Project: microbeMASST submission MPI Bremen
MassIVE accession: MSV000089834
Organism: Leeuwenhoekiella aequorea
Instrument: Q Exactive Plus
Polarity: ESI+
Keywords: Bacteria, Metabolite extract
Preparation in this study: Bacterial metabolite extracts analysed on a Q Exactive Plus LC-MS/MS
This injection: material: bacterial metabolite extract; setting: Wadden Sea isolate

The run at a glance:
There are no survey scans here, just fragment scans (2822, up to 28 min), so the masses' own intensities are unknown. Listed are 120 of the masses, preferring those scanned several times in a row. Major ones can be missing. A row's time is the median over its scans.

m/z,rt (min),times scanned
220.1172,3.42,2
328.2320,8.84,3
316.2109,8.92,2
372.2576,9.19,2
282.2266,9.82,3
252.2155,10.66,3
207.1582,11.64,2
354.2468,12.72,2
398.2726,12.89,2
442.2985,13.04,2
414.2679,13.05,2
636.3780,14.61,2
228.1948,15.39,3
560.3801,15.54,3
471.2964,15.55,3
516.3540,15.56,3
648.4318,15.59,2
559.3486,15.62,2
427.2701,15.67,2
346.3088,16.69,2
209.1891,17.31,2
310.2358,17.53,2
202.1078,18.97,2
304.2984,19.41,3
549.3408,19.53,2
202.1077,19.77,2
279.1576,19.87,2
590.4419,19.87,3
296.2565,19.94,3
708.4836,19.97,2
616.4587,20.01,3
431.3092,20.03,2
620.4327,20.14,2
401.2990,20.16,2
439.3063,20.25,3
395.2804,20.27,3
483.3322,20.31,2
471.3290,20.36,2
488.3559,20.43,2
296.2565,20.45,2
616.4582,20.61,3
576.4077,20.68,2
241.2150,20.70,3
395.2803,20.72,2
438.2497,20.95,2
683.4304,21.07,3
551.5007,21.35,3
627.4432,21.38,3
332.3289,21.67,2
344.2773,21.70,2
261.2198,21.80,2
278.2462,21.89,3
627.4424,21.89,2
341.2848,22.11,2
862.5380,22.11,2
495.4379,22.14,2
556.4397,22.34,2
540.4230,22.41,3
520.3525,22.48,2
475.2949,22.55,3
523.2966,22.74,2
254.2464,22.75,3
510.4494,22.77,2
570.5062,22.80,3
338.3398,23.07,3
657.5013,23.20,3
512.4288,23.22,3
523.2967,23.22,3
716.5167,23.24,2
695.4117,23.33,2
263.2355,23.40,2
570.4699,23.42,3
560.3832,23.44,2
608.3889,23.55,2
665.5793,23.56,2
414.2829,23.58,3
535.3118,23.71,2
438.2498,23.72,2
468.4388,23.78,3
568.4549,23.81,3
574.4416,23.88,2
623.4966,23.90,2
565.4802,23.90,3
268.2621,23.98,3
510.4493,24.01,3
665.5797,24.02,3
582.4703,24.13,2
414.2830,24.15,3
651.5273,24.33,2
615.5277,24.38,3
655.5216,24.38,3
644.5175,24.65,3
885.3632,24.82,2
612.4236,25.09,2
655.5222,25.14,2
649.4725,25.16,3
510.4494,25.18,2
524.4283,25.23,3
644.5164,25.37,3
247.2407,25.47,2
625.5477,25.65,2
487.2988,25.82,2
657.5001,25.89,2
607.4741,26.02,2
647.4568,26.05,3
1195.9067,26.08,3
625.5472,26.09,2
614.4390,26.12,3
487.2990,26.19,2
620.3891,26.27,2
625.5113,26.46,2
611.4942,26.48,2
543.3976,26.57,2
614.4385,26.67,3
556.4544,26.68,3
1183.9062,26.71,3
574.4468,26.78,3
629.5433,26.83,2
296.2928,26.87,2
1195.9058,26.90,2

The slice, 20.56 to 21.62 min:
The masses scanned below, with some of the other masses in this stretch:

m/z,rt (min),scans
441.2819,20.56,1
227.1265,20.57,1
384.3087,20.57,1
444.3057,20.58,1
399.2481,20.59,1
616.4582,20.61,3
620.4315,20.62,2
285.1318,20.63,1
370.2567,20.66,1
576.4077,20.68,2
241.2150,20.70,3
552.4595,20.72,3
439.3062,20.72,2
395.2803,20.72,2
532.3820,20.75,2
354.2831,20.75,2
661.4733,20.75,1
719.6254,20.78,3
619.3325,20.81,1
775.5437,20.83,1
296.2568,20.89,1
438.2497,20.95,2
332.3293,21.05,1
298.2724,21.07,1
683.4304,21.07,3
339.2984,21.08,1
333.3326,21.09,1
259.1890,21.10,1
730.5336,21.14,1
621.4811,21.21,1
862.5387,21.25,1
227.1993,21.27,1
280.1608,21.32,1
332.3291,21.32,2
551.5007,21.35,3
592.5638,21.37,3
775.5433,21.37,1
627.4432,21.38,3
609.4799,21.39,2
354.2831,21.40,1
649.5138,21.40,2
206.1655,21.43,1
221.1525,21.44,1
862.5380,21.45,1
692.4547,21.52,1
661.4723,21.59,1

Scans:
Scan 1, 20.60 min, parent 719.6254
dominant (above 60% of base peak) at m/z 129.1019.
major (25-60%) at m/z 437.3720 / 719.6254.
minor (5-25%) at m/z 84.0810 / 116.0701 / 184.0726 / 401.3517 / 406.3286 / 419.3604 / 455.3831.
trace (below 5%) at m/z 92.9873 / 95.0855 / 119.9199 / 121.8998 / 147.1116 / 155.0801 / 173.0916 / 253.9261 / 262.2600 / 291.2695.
Tentatively CCCCCCCC=CCCCCCCCC(=O)OC(CCCC=CCCCCCCCC)CCCCCCCC(=O)NC(CCCN)C(=O)O or a related isomer (C44H82N2O5, [M+H]+).
Fragment ions: 719.6254 C44H83N2O5+ precursor; 455.3831 C26H51N2O4+; 437.3720 C26H49N2O3+; 401.3517 C26H45N2O+; 129.1019 C6H13N2O+; 116.0701 C5H10NO2+; 95.0855 C7H11+; 84.0810 C5H10N+

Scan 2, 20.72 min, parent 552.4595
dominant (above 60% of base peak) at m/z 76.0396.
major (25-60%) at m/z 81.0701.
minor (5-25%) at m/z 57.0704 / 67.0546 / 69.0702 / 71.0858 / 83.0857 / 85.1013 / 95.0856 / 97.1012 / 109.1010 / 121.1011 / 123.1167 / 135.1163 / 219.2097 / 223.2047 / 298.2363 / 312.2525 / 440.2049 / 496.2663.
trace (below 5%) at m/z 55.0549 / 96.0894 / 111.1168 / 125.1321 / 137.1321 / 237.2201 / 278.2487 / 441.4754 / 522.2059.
The ion is C33H62NO5+.
Fragment ions: 312.2525 C18H34NO3+; 298.2363 C17H32NO3+; 237.2201 C16H29O+; 223.2047 C15H27O+; 219.2097 C16H27+; 135.1163 C10H15+; 123.1167 C9H15+; 121.1011 C9H13+; 111.1168 C8H15+; 109.1010 C8H13+; 97.1012 C7H13+; 95.0856 C7H11+; 85.1013 C6H13+; 83.0857 C6H11+; 81.0701 C6H9+; 76.0396 C2H6NO2+; 71.0858 C5H11+; 69.0702 C5H9+; 67.0546 C5H7+; 57.0704 C4H9+

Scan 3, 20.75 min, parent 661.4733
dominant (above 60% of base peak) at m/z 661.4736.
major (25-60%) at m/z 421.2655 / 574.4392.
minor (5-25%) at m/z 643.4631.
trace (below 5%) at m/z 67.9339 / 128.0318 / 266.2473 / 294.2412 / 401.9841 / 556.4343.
C36H66N2NaO7+; most likely C36H66N2O7 as [M+Na]+. No structure assigned.
Structure candidates for C36H66N2O7 [M+Na]+, most likely first: CC(C)CCCCCCCC=CCCC(=O)OC(CCCCCCCCCCC(C)C)CC(=O)NCC(=O)NC(CO)C(=O)O 0.53; CCCCCC=CCCCCCCCC(=O)OC(CCCCCCCC)CCCCCCC(=O)NCC(=O)NC(CO)C(=O)O 0.13; none of these 0.34
Fragment ions: 661.4736 C36H66N2NaO7+ precursor; 643.4631 C36H64N2NaO6+; 421.2655 C21H38N2NaO5+; 294.2412 C18H32NO2+; 266.2473 C17H32NO+; 128.0318 C3H7NNaO3+

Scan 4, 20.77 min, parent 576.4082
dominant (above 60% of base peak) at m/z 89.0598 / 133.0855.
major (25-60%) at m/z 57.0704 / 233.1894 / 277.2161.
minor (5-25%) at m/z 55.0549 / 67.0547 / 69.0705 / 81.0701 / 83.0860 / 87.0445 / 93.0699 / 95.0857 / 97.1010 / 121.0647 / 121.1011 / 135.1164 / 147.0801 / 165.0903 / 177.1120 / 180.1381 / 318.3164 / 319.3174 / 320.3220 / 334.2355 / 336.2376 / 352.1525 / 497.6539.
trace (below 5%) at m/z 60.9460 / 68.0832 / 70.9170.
The ion is C30H58NO9+.
Fragment ions: 336.2376 C16H34NO6+; 277.2161 C18H29O2+; 233.1894 C16H25O+; 180.1381 C11H18NO+; 177.1120 C8H17O4+; 165.0903 C10H13O2+; 147.0801 C10H11O+; 135.1164 C10H15+; 133.0855 C6H13O3+; 121.1011 C9H13+; 121.0647 C8H9O+; 97.1010 C7H13+; 95.0857 C7H11+; 93.0699 C7H9+; 89.0598 C4H9O2+; 87.0445 C4H7O2+; 83.0860 C6H11+; 81.0701 C6H9+; 69.0705 C5H9+; 67.0547 C5H7+; 57.0704 C4H9+; 55.0549 C4H7+

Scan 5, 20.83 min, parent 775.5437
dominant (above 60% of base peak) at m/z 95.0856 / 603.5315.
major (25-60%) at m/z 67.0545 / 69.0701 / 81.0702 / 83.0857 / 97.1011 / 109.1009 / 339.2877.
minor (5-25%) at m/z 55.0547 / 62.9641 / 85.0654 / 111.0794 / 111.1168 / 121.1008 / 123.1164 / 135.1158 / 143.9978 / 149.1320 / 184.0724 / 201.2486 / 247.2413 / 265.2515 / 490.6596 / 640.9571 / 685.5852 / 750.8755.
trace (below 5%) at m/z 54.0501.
C42H80O10P+; most likely C42H79O10P as [M+H]+. No structure assigned.
Fragment ions: 603.5315 C39H71O4+; 339.2877 C21H39O3+; 265.2515 C18H33O+; 247.2413 C18H31+; 149.1320 C11H17+; 135.1158 C10H15+; 123.1164 C9H15+; 121.1008 C9H13+; 111.1168 C8H15+; 111.0794 C7H11O+; 109.1009 C8H13+; 97.1011 C7H13+; 95.0856 C7H11+; 85.0654 C5H9O+; 83.0857 C6H11+; 81.0702 C6H9+; 69.0701 C5H9+; 67.0545 C5H7+; 55.0547 C4H7+

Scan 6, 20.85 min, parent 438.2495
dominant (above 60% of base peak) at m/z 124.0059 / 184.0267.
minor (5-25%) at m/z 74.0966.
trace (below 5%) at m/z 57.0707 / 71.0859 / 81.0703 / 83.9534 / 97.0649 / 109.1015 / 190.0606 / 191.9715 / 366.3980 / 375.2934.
C20H40NO7S+; most likely C20H39NO7S as [M+H]+. No structure assigned.
Fragment ions: 184.0267 C4H10NO5S+; 124.0059 C2H6NO3S+; 109.1015 C8H13+; 74.0966 C4H12N+; 71.0859 C5H11+

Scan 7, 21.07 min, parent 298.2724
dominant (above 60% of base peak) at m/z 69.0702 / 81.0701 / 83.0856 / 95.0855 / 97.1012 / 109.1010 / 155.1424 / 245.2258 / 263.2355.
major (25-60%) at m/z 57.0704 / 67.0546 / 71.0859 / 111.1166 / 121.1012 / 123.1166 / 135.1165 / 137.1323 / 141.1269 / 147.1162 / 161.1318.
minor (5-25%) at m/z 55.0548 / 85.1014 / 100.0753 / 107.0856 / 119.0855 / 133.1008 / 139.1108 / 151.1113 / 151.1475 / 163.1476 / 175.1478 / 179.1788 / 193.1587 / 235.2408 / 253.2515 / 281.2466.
The ion is C18H36NO2+.
Fragment ions: 281.2466 C18H33O2+; 263.2355 C18H31O+; 253.2515 C17H33O+; 245.2258 C18H29+; 235.2408 C17H31+; 179.1788 C13H23+; 163.1476 C12H19+; 161.1318 C12H17+; 155.1424 C10H19O+; 151.1475 C11H19+; 151.1113 C10H15O+; 147.1162 C11H15+; 141.1269 C9H17O+; 139.1108 C9H15O+; 137.1323 C10H17+; 135.1165 C10H15+; 133.1008 C10H13+; 123.1166 C9H15+; 121.1012 C9H13+; 119.0855 C9H11+; 111.1166 C8H15+; 109.1010 C8H13+; 107.0856 C8H11+; 100.0753 C5H10NO+; 97.1012 C7H13+; 95.0855 C7H11+; 85.1014 C6H13+; 83.0856 C6H11+; 81.0701 C6H9+; 71.0859 C5H11+; 69.0702 C5H9+; 67.0546 C5H7+; 57.0704 C4H9+; 55.0548 C4H7+

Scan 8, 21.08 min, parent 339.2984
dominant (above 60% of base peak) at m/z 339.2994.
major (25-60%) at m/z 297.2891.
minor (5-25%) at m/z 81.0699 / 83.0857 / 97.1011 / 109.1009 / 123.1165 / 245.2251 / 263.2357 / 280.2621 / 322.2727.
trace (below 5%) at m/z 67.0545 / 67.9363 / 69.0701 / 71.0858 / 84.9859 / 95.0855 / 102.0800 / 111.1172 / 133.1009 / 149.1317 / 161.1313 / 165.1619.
The ion is C20H39N2O2+.
Fragment ions: 339.2994 C20H39N2O2+ precursor; 322.2727 C20H36NO2+; 297.2891 C18H37N2O+; 280.2621 C18H34NO+; 263.2357 C18H31O+; 245.2251 C18H29+; 161.1313 C12H17+; 149.1317 C11H17+; 133.1009 C10H13+; 123.1165 C9H15+; 111.1172 C8H15+; 109.1009 C8H13+; 97.1011 C7H13+; 95.0855 C7H11+; 83.0857 C6H11+; 81.0699 C6H9+; 71.0858 C5H11+; 69.0701 C5H9+; 67.0545 C5H7+

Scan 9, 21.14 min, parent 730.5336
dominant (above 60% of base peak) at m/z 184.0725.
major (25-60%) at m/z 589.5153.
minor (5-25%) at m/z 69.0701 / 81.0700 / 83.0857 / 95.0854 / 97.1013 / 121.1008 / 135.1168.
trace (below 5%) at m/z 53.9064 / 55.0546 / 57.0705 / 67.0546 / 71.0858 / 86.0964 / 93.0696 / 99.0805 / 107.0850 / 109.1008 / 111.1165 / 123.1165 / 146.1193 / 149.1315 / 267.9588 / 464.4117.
The ion is C40H77NO8P+.
Fragment ions: 184.0725 C5H15NO4P+; 135.1168 C10H15+; 121.1008 C9H13+; 109.1008 C8H13+; 97.1013 C7H13+; 95.0854 C7H11+; 83.0857 C6H11+; 81.0700 C6H9+; 69.0701 C5H9+; 67.0546 C5H7+

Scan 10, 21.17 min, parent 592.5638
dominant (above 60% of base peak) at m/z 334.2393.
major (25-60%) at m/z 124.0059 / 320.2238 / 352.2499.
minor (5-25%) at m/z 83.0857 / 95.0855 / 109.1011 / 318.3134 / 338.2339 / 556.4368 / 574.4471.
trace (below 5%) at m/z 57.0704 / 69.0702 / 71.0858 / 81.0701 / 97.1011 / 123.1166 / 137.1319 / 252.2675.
Best ion formula, uncertain: C38H74NO3+. Some main peaks are unassigned, so the spectrum may be mixed.

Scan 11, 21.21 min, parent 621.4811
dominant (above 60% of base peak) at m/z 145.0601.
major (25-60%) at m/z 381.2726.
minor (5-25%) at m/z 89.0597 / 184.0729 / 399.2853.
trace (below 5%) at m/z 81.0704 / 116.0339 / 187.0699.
Best ion formula, uncertain: C36H65N2O6+. Another ion of the same compound would help confirm this.
Fragment ions: 399.2853 C21H39N2O5+; 145.0601 C5H9N2O3+

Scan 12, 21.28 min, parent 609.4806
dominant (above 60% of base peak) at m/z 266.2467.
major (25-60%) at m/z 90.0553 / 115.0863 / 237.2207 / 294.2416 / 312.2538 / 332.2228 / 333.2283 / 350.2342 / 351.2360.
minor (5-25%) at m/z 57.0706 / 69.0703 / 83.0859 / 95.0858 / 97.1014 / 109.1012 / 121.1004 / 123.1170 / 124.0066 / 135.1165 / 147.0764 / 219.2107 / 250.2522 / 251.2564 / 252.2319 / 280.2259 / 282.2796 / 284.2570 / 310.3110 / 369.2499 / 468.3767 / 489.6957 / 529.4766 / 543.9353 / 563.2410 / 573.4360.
Best ion formula, uncertain: C35H65N2O6+. Another ion of the same compound would help confirm this.
Fragment ions: 333.2283 C20H31NO3+•; 332.2228 C23H28N2+•; 312.2538 C18H34NO3+; 310.3110 C20H40NO+; 294.2416 C18H32NO2+; 284.2570 C17H34NO2+; 282.2796 C18H36NO+; 280.2259 C17H30NO2+; 266.2467 C17H32NO+; 252.2319 C16H30NO+; 250.2522 C17H32N+; 237.2207 C16H29O+; 219.2107 C16H27+; 147.0764 C5H11N2O3+; 135.1165 C10H15+; 123.1170 C9H15+; 121.1004 C9H13+; 115.0863 C5H11N2O+; 109.1012 C8H13+; 97.1014 C7H13+; 95.0858 C7H11+; 90.0553 C3H8NO2+; 83.0859 C6H11+; 69.0703 C5H9+; 57.0706 C4H9+

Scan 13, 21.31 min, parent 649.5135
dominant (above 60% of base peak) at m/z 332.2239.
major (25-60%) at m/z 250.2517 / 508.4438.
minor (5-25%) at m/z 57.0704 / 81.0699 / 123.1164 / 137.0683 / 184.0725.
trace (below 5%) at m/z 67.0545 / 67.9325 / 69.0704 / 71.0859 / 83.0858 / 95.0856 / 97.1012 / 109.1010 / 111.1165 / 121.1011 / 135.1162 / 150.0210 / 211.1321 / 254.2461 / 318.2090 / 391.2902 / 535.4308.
Small ions: 123.1164 C9H15+, 81.0699 C6H9+, 57.0704 C4H9+. No confident formula. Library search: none.

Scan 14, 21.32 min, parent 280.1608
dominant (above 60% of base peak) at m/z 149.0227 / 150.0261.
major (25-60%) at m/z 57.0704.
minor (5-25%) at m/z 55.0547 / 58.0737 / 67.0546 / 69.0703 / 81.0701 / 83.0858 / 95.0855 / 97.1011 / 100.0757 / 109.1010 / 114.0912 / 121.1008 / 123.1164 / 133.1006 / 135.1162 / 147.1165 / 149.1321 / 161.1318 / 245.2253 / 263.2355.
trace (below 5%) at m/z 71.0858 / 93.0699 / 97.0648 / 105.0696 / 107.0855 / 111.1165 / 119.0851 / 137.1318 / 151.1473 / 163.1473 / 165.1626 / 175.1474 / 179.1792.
The ion is C16H23O4+. Likely class: Benzene and substituted derivatives. What was isolated is the M+1 isotope of that ion.

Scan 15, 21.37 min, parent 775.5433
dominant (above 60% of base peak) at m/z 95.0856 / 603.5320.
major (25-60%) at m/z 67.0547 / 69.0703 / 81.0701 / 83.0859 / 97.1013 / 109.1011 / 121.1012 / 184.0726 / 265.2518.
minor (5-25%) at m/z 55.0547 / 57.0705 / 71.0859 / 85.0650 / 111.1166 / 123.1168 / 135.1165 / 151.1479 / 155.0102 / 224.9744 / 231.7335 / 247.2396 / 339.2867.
C42H80O10P+; most likely C42H79O10P as [M+H]+. No structure assigned.
Fragment ions: 603.5320 C39H71O4+; 265.2518 C18H33O+; 155.0102 C3H8O5P+; 151.1479 C11H19+; 135.1165 C10H15+; 123.1168 C9H15+; 121.1012 C9H13+; 111.1166 C8H15+; 109.1011 C8H13+; 97.1013 C7H13+; 95.0856 C7H11+; 85.0650 C5H9O+; 83.0859 C6H11+; 81.0701 C6H9+; 71.0859 C5H11+; 69.0703 C5H9+; 67.0547 C5H7+; 57.0705 C4H9+; 55.0547 C4H7+

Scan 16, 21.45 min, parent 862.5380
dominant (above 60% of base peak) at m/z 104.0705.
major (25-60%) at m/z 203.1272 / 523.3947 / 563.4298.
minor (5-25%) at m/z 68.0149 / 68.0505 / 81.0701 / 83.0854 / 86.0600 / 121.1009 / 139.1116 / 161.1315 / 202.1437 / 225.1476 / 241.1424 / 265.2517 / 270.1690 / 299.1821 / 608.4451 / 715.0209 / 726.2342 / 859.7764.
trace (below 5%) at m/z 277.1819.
Small ions: 139.1116 C9H15O+, 121.1009 C9H13+, 104.0705 C4H10NO2+, 86.0600 C4H8NO+, 83.0854 C6H11+, 81.0701 C6H9+. No confident formula. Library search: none.

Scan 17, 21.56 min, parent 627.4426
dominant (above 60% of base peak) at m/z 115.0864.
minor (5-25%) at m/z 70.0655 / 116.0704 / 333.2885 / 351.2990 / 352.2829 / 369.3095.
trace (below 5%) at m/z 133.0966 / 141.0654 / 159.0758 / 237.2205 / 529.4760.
Best ion formula, uncertain: C33H65NNaO6S+. What was isolated is the M+1 isotope of that ion.

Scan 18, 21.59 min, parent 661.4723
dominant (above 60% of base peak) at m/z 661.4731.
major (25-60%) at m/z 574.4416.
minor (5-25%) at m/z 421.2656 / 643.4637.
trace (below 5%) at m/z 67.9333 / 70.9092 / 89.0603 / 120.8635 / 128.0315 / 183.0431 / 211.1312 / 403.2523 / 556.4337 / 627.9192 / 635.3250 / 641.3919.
C36H66N2NaO7+; most likely C36H66N2O7 as [M+Na]+. No structure assigned.
Structure candidates for C36H66N2O7 [M+Na]+, most likely first: CC(C)CCCCCCCC=CCCC(=O)OC(CCCCCCCCCCC(C)C)CC(=O)NCC(=O)NC(CO)C(=O)O 0.53; CCCCCC=CCCCCCCCC(=O)OC(CCCCCCCC)CCCCCCC(=O)NCC(=O)NC(CO)C(=O)O 0.13; none of these 0.34
Fragment ions: 661.4731 C36H66N2NaO7+ precursor; 643.4637 C36H64N2NaO6+; 574.4416 C33H61NNaO5+; 421.2656 C21H38N2NaO5+; 183.0431 C12H7O2+; 128.0315 C3H7NNaO3+

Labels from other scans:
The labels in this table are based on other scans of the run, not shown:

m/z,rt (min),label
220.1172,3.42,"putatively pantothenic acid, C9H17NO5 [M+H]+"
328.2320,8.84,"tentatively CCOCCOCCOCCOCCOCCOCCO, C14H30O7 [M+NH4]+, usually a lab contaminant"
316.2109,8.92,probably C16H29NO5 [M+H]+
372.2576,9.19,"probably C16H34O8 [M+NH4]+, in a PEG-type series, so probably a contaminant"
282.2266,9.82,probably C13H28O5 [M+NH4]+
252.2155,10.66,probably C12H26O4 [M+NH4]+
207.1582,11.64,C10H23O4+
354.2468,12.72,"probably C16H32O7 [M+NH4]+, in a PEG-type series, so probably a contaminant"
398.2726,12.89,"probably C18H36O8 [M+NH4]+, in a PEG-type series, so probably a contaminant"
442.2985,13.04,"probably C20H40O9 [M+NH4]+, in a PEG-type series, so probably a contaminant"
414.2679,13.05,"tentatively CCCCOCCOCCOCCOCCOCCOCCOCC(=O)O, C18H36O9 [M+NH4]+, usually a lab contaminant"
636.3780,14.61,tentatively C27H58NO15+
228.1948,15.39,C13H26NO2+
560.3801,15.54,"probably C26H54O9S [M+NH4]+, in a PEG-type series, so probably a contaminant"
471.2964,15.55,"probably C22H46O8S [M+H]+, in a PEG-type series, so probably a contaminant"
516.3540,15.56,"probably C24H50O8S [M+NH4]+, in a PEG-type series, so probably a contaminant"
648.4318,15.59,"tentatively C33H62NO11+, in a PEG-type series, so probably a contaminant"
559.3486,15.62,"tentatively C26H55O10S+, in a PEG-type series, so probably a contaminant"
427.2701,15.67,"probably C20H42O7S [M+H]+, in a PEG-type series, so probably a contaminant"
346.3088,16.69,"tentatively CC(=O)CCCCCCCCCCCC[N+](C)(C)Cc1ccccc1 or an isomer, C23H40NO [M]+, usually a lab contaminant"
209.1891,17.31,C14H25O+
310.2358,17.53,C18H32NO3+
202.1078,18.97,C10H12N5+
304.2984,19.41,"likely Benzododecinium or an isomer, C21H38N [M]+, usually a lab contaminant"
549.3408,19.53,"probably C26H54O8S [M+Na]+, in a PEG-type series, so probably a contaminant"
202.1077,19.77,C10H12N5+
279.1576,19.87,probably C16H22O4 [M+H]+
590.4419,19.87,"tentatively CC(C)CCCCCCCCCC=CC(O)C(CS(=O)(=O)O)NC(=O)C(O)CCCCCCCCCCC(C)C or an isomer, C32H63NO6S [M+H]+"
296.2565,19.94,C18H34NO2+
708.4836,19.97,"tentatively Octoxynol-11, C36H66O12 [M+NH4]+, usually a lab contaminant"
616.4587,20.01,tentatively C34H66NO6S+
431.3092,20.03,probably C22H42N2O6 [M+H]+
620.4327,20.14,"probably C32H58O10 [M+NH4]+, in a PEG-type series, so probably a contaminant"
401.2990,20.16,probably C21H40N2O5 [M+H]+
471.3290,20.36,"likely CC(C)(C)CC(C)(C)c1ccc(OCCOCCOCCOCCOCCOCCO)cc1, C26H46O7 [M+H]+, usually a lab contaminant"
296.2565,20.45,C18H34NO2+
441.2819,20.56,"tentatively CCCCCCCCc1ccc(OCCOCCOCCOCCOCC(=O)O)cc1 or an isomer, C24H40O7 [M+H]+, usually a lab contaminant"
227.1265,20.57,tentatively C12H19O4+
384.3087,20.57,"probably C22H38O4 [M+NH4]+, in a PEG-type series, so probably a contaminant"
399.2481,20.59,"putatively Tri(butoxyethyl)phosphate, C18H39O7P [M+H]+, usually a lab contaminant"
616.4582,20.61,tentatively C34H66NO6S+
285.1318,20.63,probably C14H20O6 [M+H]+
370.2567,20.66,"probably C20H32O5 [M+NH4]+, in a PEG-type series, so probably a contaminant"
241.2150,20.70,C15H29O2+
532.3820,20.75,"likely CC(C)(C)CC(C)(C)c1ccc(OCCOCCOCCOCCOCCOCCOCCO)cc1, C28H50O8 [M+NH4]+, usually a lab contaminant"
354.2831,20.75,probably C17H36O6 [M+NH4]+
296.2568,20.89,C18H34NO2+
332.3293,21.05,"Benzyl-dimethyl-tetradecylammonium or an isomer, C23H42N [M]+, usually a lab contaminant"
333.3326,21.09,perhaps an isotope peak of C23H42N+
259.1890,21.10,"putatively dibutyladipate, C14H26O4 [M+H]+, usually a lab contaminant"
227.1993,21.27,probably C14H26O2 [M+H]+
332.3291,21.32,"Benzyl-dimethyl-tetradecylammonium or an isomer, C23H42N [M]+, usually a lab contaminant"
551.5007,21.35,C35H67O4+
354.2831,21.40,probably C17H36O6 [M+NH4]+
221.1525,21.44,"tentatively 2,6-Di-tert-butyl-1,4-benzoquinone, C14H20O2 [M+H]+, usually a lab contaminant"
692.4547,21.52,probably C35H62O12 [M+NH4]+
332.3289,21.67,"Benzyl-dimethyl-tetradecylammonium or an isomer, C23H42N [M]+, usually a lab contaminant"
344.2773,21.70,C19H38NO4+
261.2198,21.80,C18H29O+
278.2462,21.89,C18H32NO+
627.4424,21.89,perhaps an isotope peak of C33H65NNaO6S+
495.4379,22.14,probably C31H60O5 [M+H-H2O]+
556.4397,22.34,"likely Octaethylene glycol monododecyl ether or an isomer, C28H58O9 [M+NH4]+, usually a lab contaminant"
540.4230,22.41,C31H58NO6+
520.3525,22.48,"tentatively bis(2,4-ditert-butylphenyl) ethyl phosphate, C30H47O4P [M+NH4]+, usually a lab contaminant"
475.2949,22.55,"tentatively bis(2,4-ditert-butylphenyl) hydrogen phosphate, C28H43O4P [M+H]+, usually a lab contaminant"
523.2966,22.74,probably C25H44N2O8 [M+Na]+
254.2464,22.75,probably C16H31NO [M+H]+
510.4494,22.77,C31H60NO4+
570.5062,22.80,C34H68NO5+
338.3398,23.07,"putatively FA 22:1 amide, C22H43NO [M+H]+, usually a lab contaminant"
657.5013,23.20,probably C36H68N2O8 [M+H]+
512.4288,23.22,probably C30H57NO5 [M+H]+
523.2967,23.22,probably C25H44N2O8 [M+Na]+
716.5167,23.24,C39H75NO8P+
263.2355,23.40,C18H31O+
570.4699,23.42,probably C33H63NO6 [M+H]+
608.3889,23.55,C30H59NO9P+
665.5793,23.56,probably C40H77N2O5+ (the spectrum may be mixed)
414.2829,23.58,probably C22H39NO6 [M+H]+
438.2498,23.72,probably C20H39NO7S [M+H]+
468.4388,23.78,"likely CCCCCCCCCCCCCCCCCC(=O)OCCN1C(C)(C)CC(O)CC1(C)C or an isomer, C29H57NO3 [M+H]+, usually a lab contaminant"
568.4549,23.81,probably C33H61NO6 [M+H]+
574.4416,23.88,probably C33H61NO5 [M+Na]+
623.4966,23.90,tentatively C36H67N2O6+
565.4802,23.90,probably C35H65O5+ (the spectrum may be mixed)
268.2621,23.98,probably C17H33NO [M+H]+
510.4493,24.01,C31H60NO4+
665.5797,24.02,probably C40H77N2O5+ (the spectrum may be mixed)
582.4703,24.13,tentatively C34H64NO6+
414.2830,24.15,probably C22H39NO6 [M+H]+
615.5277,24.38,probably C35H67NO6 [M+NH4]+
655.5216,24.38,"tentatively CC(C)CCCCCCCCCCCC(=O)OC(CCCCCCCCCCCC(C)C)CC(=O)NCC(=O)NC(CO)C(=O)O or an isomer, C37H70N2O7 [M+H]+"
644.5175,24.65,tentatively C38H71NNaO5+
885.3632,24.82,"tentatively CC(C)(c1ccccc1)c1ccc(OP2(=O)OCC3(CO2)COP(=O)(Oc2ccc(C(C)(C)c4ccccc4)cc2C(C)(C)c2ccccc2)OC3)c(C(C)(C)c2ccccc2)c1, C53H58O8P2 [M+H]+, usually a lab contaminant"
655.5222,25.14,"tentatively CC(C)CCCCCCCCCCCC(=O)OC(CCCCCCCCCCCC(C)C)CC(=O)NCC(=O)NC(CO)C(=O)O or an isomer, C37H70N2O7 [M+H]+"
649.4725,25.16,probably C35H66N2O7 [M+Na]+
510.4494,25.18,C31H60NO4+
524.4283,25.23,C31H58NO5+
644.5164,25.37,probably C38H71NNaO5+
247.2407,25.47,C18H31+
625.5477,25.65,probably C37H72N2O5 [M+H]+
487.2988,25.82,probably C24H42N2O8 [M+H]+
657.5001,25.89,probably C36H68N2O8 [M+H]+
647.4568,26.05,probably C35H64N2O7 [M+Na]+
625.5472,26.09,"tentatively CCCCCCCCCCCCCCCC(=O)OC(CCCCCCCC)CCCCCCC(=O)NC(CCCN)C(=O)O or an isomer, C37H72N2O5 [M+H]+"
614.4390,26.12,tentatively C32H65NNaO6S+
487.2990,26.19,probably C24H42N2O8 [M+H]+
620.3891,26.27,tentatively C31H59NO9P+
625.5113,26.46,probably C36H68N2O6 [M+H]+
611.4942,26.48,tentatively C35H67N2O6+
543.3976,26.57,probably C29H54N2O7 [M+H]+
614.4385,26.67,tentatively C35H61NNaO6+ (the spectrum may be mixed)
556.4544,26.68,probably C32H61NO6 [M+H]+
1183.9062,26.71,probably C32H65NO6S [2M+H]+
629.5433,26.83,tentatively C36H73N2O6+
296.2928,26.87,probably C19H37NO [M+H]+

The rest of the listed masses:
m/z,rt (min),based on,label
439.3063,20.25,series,"likely a PEG-type polymer or detergent, one of a series with steps of C2H4O"
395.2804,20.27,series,"likely a PEG-type polymer or detergent, one of a series with steps of C2H4O"
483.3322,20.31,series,"likely a PEG-type polymer or detergent, one of a series with steps of C2H4O"
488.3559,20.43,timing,"probably [M+NH4]+ of the molecule that gives 471.3290 (C26H46O7), usually a lab contaminant"
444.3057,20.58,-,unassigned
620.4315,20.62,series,"likely a PEG-type polymer or detergent, one of a series with steps of C2H4O"
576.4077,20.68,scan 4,"C30H58NO9+, in a PEG-type series, so probably a contaminant"
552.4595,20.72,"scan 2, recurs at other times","C33H62NO5+ (perhaps background, or a peak's tail)"
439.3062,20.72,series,"likely a PEG-type polymer or detergent, one of a series with steps of C2H4O"
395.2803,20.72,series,"likely a PEG-type polymer or detergent, one of a series with steps of C2H4O"
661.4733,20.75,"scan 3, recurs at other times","probably C36H66N2O7 [M+Na]+ (perhaps background, or a peak's tail)"
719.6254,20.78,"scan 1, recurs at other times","tentatively CCCCCCCC=CCCCCCCCC(=O)OC(CCCC=CCCCCCCCC)CCCCCCCC(=O)NC(CCCN)C(=O)O or an isomer, C44H82N2O5 [M+H]+ (perhaps background, or a peak's tail)"
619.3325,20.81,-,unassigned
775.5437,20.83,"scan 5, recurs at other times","probably C42H79O10P [M+H]+ (perhaps background, or a peak's tail)"
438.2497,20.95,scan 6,probably C20H39NO7S [M+H]+
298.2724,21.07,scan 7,C18H36NO2+
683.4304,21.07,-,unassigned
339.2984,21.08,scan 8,C20H39N2O2+
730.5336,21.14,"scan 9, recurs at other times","C40H77NO8P+ (perhaps background, or a peak's tail)"
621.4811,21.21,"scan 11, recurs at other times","tentatively C36H65N2O6+ (perhaps background, or a peak's tail)"
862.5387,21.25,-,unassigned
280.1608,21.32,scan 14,perhaps an isotope peak of C16H23O4+
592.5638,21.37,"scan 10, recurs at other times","tentatively C38H74NO3+ (the spectrum may be mixed) (perhaps background, or a peak's tail)"
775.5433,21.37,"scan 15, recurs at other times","probably C42H79O10P [M+H]+ (perhaps background, or a peak's tail)"
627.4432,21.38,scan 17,perhaps an isotope peak of C33H65NNaO6S+
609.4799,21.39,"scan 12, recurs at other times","tentatively C35H65N2O6+ (perhaps background, or a peak's tail)"
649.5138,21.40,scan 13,unassigned
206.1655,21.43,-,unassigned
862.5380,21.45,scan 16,unassigned
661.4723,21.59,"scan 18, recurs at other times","probably C36H66N2O7 [M+Na]+ (perhaps background, or a peak's tail)"
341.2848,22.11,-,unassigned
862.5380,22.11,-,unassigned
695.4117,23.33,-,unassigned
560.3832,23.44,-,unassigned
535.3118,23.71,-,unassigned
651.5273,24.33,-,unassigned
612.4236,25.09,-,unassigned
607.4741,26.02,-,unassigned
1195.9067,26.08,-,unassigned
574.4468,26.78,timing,probably [M+H-H2O]+ of the molecule that gives 1183.9062 (C32H65NO6S)
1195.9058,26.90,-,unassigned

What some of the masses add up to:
- At 20.36 min, 2 masses probably come from one molecule, likely CC(C)(C)CC(C)(C)c1ccc(OCCOCCOCCOCCOCCOCCO)cc1 (C26H46O7), usually a lab contaminant: 471.3290 [M+H]+ and 488.3559 [M+NH4]+.
- At 26.71 min, 2 masses probably come from one molecule, C32H65NO6S: 1183.9062 [2M+H]+ and 574.4468 [M+H-H2O]+.